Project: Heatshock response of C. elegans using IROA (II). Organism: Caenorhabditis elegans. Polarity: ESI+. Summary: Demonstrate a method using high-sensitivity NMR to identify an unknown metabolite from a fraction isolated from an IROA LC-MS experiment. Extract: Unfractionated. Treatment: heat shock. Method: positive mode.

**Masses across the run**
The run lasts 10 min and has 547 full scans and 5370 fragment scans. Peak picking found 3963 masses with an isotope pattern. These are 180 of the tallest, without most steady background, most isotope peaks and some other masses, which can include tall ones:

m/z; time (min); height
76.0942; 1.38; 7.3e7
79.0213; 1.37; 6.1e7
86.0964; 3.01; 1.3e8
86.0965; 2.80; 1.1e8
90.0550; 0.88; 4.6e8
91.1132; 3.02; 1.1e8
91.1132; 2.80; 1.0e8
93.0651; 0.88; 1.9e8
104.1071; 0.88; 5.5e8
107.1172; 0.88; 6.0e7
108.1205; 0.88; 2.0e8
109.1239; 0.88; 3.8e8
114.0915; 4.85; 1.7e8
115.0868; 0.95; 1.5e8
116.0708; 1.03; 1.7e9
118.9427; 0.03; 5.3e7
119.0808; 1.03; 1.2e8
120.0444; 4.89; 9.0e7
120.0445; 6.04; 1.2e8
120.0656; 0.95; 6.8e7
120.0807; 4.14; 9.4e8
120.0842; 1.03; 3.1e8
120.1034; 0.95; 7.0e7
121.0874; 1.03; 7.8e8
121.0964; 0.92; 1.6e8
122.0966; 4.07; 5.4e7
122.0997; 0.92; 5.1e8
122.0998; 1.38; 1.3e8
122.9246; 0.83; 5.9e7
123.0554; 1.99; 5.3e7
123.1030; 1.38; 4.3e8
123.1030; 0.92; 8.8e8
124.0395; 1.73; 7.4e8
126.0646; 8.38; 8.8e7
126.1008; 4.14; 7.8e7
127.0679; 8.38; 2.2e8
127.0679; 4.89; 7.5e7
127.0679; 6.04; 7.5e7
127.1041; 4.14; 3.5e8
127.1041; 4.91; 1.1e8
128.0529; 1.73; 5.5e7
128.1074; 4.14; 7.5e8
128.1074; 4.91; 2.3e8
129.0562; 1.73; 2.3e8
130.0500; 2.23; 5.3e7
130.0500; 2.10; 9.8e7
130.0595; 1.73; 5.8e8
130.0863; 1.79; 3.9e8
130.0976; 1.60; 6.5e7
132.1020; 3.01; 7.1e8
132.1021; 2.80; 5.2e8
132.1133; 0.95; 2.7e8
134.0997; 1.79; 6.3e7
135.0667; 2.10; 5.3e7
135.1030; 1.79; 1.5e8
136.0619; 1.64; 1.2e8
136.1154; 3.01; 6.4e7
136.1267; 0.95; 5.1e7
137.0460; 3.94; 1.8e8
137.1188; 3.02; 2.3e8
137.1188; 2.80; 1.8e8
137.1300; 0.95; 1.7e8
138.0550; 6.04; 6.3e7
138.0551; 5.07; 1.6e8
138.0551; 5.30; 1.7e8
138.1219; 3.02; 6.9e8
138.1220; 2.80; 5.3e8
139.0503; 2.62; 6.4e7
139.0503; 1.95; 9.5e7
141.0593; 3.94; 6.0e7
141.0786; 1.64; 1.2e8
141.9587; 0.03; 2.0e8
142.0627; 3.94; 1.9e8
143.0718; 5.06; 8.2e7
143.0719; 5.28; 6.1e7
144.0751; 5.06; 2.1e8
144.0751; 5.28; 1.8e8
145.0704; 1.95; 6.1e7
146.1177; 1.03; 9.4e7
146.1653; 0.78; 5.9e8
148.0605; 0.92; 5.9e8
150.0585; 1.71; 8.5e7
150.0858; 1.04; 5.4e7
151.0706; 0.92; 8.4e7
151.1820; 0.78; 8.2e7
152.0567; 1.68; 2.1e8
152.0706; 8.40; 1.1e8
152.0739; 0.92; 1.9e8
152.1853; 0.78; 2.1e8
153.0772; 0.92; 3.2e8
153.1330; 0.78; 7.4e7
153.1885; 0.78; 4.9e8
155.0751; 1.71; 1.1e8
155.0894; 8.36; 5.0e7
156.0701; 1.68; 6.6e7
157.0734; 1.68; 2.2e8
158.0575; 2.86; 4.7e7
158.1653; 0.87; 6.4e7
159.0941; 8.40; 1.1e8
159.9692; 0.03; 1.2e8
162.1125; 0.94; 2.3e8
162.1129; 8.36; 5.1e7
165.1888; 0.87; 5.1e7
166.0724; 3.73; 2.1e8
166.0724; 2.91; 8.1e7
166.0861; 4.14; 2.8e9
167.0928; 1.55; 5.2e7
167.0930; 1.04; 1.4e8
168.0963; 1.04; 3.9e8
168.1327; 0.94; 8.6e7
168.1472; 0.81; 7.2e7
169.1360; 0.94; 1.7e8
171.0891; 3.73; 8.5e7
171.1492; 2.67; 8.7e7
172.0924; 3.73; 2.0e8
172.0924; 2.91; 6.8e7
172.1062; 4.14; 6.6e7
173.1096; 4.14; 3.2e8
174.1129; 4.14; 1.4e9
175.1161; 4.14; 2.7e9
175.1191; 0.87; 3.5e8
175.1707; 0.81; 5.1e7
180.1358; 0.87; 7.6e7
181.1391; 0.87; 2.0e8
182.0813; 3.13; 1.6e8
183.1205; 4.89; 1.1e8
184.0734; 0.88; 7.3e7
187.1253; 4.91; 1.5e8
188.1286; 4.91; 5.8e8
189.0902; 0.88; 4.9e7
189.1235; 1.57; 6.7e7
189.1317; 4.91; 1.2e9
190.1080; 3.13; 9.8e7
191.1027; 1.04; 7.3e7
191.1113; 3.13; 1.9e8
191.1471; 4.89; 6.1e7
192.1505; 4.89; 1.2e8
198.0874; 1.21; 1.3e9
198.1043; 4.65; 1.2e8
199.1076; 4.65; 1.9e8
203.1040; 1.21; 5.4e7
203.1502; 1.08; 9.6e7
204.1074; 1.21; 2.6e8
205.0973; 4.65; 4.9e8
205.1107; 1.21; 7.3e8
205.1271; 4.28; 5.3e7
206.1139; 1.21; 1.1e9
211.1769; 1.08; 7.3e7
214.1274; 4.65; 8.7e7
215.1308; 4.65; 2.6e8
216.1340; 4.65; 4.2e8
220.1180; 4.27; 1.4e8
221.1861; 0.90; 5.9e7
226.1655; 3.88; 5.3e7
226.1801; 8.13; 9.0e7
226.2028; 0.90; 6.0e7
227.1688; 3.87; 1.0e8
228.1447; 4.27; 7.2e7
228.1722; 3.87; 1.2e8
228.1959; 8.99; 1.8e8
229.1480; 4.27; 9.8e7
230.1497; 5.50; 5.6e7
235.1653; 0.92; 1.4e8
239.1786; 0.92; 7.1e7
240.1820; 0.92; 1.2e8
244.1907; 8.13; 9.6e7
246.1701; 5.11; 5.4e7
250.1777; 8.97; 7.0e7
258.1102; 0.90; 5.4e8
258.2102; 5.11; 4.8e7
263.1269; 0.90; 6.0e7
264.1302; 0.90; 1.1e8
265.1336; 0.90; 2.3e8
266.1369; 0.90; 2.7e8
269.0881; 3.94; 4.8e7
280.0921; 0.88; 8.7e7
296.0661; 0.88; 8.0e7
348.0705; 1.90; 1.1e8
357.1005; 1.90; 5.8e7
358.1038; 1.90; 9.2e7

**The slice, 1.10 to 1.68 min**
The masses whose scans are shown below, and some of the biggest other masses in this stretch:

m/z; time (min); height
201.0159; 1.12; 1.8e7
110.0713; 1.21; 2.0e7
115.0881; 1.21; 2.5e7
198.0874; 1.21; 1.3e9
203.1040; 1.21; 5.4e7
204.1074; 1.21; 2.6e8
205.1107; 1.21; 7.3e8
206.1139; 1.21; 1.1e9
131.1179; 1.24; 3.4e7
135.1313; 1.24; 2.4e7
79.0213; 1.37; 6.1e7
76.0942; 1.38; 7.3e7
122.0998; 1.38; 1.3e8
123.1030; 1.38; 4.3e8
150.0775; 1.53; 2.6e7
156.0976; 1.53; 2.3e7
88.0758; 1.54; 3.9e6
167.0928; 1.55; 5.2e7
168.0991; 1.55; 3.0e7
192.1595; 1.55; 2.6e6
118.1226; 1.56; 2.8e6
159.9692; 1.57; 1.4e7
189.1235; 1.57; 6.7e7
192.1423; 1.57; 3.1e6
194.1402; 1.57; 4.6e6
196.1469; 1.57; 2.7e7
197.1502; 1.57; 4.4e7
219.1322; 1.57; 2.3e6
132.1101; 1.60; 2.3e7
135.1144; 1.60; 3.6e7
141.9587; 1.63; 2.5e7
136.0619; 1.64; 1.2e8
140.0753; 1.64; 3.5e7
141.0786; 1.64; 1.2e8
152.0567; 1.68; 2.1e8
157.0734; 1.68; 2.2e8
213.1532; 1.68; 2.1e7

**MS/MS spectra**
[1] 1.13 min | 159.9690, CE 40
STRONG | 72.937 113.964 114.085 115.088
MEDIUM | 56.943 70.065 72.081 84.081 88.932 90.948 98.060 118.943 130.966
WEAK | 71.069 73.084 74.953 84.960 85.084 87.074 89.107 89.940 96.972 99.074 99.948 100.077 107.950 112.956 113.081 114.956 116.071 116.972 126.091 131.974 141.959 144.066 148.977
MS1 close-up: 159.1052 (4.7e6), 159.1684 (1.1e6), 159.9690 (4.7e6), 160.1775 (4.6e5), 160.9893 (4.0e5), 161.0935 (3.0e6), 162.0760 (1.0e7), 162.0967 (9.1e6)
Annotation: Reads as inorganic or metal-containing ion. This scan alone may not settle the call. Confidence 0.78.

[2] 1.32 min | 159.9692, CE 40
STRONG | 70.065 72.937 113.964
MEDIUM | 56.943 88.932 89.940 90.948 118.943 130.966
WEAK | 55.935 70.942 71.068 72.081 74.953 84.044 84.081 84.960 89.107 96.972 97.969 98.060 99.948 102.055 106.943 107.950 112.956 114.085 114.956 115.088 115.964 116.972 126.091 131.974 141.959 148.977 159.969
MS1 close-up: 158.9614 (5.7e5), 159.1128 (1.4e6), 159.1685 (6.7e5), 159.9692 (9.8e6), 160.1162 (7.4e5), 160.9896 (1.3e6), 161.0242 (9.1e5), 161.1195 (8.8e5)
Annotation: Reads as inorganic or metal-containing ion. Confidence 0.80.

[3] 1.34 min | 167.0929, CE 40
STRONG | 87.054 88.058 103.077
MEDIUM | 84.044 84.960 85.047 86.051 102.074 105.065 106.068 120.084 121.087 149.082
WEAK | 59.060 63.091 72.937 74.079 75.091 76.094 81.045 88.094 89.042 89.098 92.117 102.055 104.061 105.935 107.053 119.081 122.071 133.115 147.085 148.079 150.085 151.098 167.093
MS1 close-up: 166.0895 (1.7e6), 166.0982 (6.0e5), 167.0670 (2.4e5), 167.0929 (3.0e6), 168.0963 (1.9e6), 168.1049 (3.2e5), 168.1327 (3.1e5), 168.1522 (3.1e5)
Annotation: Mass differences fit H2O to 149.082, CH2O2 to 121.087, CH2O2 + H2O to 103.077. Low-mass fragments fit 149.082 C7H9N4+, 102.055 C4H8NO2+, 84.044 C4H6NO+. Possible markers: 84.044 (glutamate or glutamine fragment).

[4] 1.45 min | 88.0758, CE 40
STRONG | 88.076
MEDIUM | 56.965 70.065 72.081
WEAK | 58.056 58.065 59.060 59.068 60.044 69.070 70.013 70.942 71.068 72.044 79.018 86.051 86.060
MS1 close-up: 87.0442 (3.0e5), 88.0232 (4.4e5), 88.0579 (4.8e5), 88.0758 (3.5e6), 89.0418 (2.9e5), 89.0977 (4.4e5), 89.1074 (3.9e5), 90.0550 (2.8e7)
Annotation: C4H10NO+; most likely C4H9NO as [M+H]+. No structure assigned.

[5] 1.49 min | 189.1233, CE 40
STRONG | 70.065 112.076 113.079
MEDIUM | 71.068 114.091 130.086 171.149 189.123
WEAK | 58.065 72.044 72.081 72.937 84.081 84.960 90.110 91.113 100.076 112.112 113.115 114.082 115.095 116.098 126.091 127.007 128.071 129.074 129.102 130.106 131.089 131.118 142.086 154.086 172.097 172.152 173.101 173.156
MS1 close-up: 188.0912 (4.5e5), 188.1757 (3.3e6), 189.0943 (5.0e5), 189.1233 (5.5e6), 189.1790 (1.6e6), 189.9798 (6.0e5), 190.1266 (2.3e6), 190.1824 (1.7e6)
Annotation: Mass differences fit C2H5NO2 to 114.091. Low-mass fragments fit 130.086 C6H12NO2+, 129.102 C6H13N2O+, 114.091 C6H12NO+, 112.112 C7H14N+, 112.076 C6H10NO+, 72.081 C4H10N+, 70.065 C4H8N+, 58.065 C3H8N+. Possible markers: 70.065 (proline immonium).

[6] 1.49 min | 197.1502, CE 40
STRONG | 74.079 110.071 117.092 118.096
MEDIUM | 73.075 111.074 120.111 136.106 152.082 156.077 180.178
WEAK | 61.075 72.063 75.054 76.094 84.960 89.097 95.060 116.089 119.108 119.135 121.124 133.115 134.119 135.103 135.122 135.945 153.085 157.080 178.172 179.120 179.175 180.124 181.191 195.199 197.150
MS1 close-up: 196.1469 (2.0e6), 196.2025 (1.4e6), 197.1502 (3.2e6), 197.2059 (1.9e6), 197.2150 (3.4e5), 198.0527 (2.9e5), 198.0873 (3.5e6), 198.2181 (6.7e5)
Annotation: Low-mass fragments fit 110.071 C5H8N3+. Possible markers: 110.071 (histidine immonium).

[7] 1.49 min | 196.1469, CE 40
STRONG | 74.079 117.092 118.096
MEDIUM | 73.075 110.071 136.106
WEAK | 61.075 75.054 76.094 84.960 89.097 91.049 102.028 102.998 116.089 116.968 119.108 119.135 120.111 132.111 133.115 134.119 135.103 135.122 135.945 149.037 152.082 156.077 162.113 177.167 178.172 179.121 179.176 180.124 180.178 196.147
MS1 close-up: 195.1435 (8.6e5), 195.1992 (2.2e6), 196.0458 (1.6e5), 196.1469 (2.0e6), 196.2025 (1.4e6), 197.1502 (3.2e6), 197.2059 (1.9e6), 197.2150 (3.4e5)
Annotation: Unknown.

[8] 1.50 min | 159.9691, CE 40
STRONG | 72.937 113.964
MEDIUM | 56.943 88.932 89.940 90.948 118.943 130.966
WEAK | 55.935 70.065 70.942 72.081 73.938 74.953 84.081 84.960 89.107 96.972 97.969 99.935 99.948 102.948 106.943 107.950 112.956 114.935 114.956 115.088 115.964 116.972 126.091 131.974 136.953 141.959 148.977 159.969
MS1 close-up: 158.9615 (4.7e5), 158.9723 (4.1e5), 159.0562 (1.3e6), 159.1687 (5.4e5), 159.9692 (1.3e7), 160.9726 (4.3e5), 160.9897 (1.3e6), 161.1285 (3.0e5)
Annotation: Reads as inorganic or metal-containing ion. Confidence 0.80.

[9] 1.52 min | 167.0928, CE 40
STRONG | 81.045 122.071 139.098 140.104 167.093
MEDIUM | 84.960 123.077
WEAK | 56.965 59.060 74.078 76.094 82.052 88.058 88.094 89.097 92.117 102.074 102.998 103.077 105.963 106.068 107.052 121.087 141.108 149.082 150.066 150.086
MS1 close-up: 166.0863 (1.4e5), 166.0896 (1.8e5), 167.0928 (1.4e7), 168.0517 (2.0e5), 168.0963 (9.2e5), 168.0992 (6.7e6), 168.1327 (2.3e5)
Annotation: Mass differences fit CO to 139.098, CH3NO to 122.071. Low-mass fragments fit 139.098 C6H11N4+, 122.071 C6H8N3+, 81.045 C4H5N2+.

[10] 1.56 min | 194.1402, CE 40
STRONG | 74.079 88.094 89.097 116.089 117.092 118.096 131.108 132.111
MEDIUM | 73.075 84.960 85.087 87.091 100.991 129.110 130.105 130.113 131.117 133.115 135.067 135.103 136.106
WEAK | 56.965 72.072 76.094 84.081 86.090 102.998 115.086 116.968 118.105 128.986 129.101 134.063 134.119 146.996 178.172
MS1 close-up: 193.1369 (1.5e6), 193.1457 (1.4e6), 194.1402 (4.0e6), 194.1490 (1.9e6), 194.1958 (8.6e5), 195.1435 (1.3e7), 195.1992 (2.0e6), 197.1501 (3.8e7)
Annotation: Low-mass fragments fit 135.067 C6H7N4+. The spectrum may be mixed.

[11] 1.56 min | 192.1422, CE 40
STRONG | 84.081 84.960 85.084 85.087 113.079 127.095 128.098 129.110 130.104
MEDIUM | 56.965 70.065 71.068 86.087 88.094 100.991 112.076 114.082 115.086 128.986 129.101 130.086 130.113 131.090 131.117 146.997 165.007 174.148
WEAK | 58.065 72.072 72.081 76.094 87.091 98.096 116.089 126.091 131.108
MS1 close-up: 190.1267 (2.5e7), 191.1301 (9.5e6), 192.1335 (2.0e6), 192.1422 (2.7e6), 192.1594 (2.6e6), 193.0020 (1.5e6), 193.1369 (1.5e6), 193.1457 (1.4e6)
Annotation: Low-mass fragments fit 72.081 C4H10N+, 58.065 C3H8N+. The spectrum may be mixed.

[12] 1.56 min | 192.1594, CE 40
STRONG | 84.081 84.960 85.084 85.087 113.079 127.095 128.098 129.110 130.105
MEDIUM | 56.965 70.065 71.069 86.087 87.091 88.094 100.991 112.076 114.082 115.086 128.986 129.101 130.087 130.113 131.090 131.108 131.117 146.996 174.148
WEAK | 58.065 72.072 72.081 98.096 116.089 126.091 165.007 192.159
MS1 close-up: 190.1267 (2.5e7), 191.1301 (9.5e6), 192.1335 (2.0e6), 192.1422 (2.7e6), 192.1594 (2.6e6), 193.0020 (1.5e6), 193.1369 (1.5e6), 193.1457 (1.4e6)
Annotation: Ion formula probably C9H22NO3+. Some main peaks are unassigned, so the spectrum may be mixed. The spectrum may be mixed.

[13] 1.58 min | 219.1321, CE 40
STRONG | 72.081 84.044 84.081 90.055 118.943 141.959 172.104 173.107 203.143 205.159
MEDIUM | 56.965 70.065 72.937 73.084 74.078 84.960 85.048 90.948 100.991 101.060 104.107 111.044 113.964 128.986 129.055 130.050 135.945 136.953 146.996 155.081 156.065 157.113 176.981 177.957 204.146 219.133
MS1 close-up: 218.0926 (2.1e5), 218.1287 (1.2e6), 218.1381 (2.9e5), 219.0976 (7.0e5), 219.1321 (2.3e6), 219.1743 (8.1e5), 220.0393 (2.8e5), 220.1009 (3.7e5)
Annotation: Low-mass fragments fit 130.050 C5H8NO3+, 129.055 C6H9O3+, 104.107 C5H14NO+, 101.060 C5H9O2+, 90.055 C3H8NO2+, 84.081 C5H10N+, 84.044 C4H6NO+, 72.081 C4H10N+, 70.065 C4H8N+. Possible markers: 104.107 (choline), 84.081 (lysine or pipecolate immonium), 84.044 (glutamate or glutamine fragment).

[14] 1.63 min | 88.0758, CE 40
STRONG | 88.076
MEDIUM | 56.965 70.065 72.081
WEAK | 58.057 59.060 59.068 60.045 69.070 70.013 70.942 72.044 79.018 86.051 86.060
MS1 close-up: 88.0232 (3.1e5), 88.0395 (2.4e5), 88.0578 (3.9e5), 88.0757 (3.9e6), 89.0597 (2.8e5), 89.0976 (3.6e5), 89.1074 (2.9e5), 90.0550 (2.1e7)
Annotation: C4H10NO+; most likely C4H9NO as [M+H]+. No structure assigned.

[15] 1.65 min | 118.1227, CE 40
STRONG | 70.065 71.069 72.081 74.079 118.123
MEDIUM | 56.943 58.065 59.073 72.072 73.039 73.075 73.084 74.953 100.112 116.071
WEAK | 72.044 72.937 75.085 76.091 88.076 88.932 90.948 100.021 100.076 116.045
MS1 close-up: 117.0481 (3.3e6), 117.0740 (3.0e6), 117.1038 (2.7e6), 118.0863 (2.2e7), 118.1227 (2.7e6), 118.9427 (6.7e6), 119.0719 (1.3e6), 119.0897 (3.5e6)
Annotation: [M+H]+ of C6H15NO; best candidate, uncertain: N,N-Diethylethanolamine, CCN(CC)CCO. Confidence 0.64. The spectrum may be mixed.
Peak assignments:
  118.123 precursor
  100.112 C6H14N+ loss of H2O
  72.081 C4H10N+ loss of C2H6O
  70.065 C4H8N+
  58.065 C3H8N+ loss of C3H8O
Ranked candidates for C6H15NO [M+H]+:
  N,N-Diethylethanolamine, CCN(CC)CCO: 0.64
  not listed: 0.36

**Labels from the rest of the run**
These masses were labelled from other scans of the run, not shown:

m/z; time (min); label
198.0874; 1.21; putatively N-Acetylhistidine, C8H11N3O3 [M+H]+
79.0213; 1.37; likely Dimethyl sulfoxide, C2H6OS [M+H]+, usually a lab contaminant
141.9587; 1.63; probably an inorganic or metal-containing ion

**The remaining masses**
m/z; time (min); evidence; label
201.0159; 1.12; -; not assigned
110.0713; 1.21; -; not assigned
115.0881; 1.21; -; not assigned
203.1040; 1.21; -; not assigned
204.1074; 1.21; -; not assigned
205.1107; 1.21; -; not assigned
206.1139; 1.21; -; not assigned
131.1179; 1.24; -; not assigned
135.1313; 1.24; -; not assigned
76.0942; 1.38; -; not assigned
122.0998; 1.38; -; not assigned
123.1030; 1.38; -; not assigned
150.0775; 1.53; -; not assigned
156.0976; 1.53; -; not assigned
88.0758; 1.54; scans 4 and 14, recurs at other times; probably C4H9NO [M+H]+ (perhaps background, or a peak's tail)
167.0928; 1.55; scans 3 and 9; not assigned
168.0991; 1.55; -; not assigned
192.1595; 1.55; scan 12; tentatively C9H22NO3+ (the spectrum may be mixed)
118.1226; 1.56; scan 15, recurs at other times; tentatively N,N-Diethylethanolamine, C6H15NO [M+H]+ (the spectrum may be mixed), usually a lab contaminant (perhaps background, or a peak's tail)
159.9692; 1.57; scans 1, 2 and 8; probably an inorganic or metal-containing ion
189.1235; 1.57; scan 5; not assigned
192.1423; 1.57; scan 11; not assigned
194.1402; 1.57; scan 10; not assigned
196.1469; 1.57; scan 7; not assigned
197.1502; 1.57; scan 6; not assigned
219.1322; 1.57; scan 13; not assigned
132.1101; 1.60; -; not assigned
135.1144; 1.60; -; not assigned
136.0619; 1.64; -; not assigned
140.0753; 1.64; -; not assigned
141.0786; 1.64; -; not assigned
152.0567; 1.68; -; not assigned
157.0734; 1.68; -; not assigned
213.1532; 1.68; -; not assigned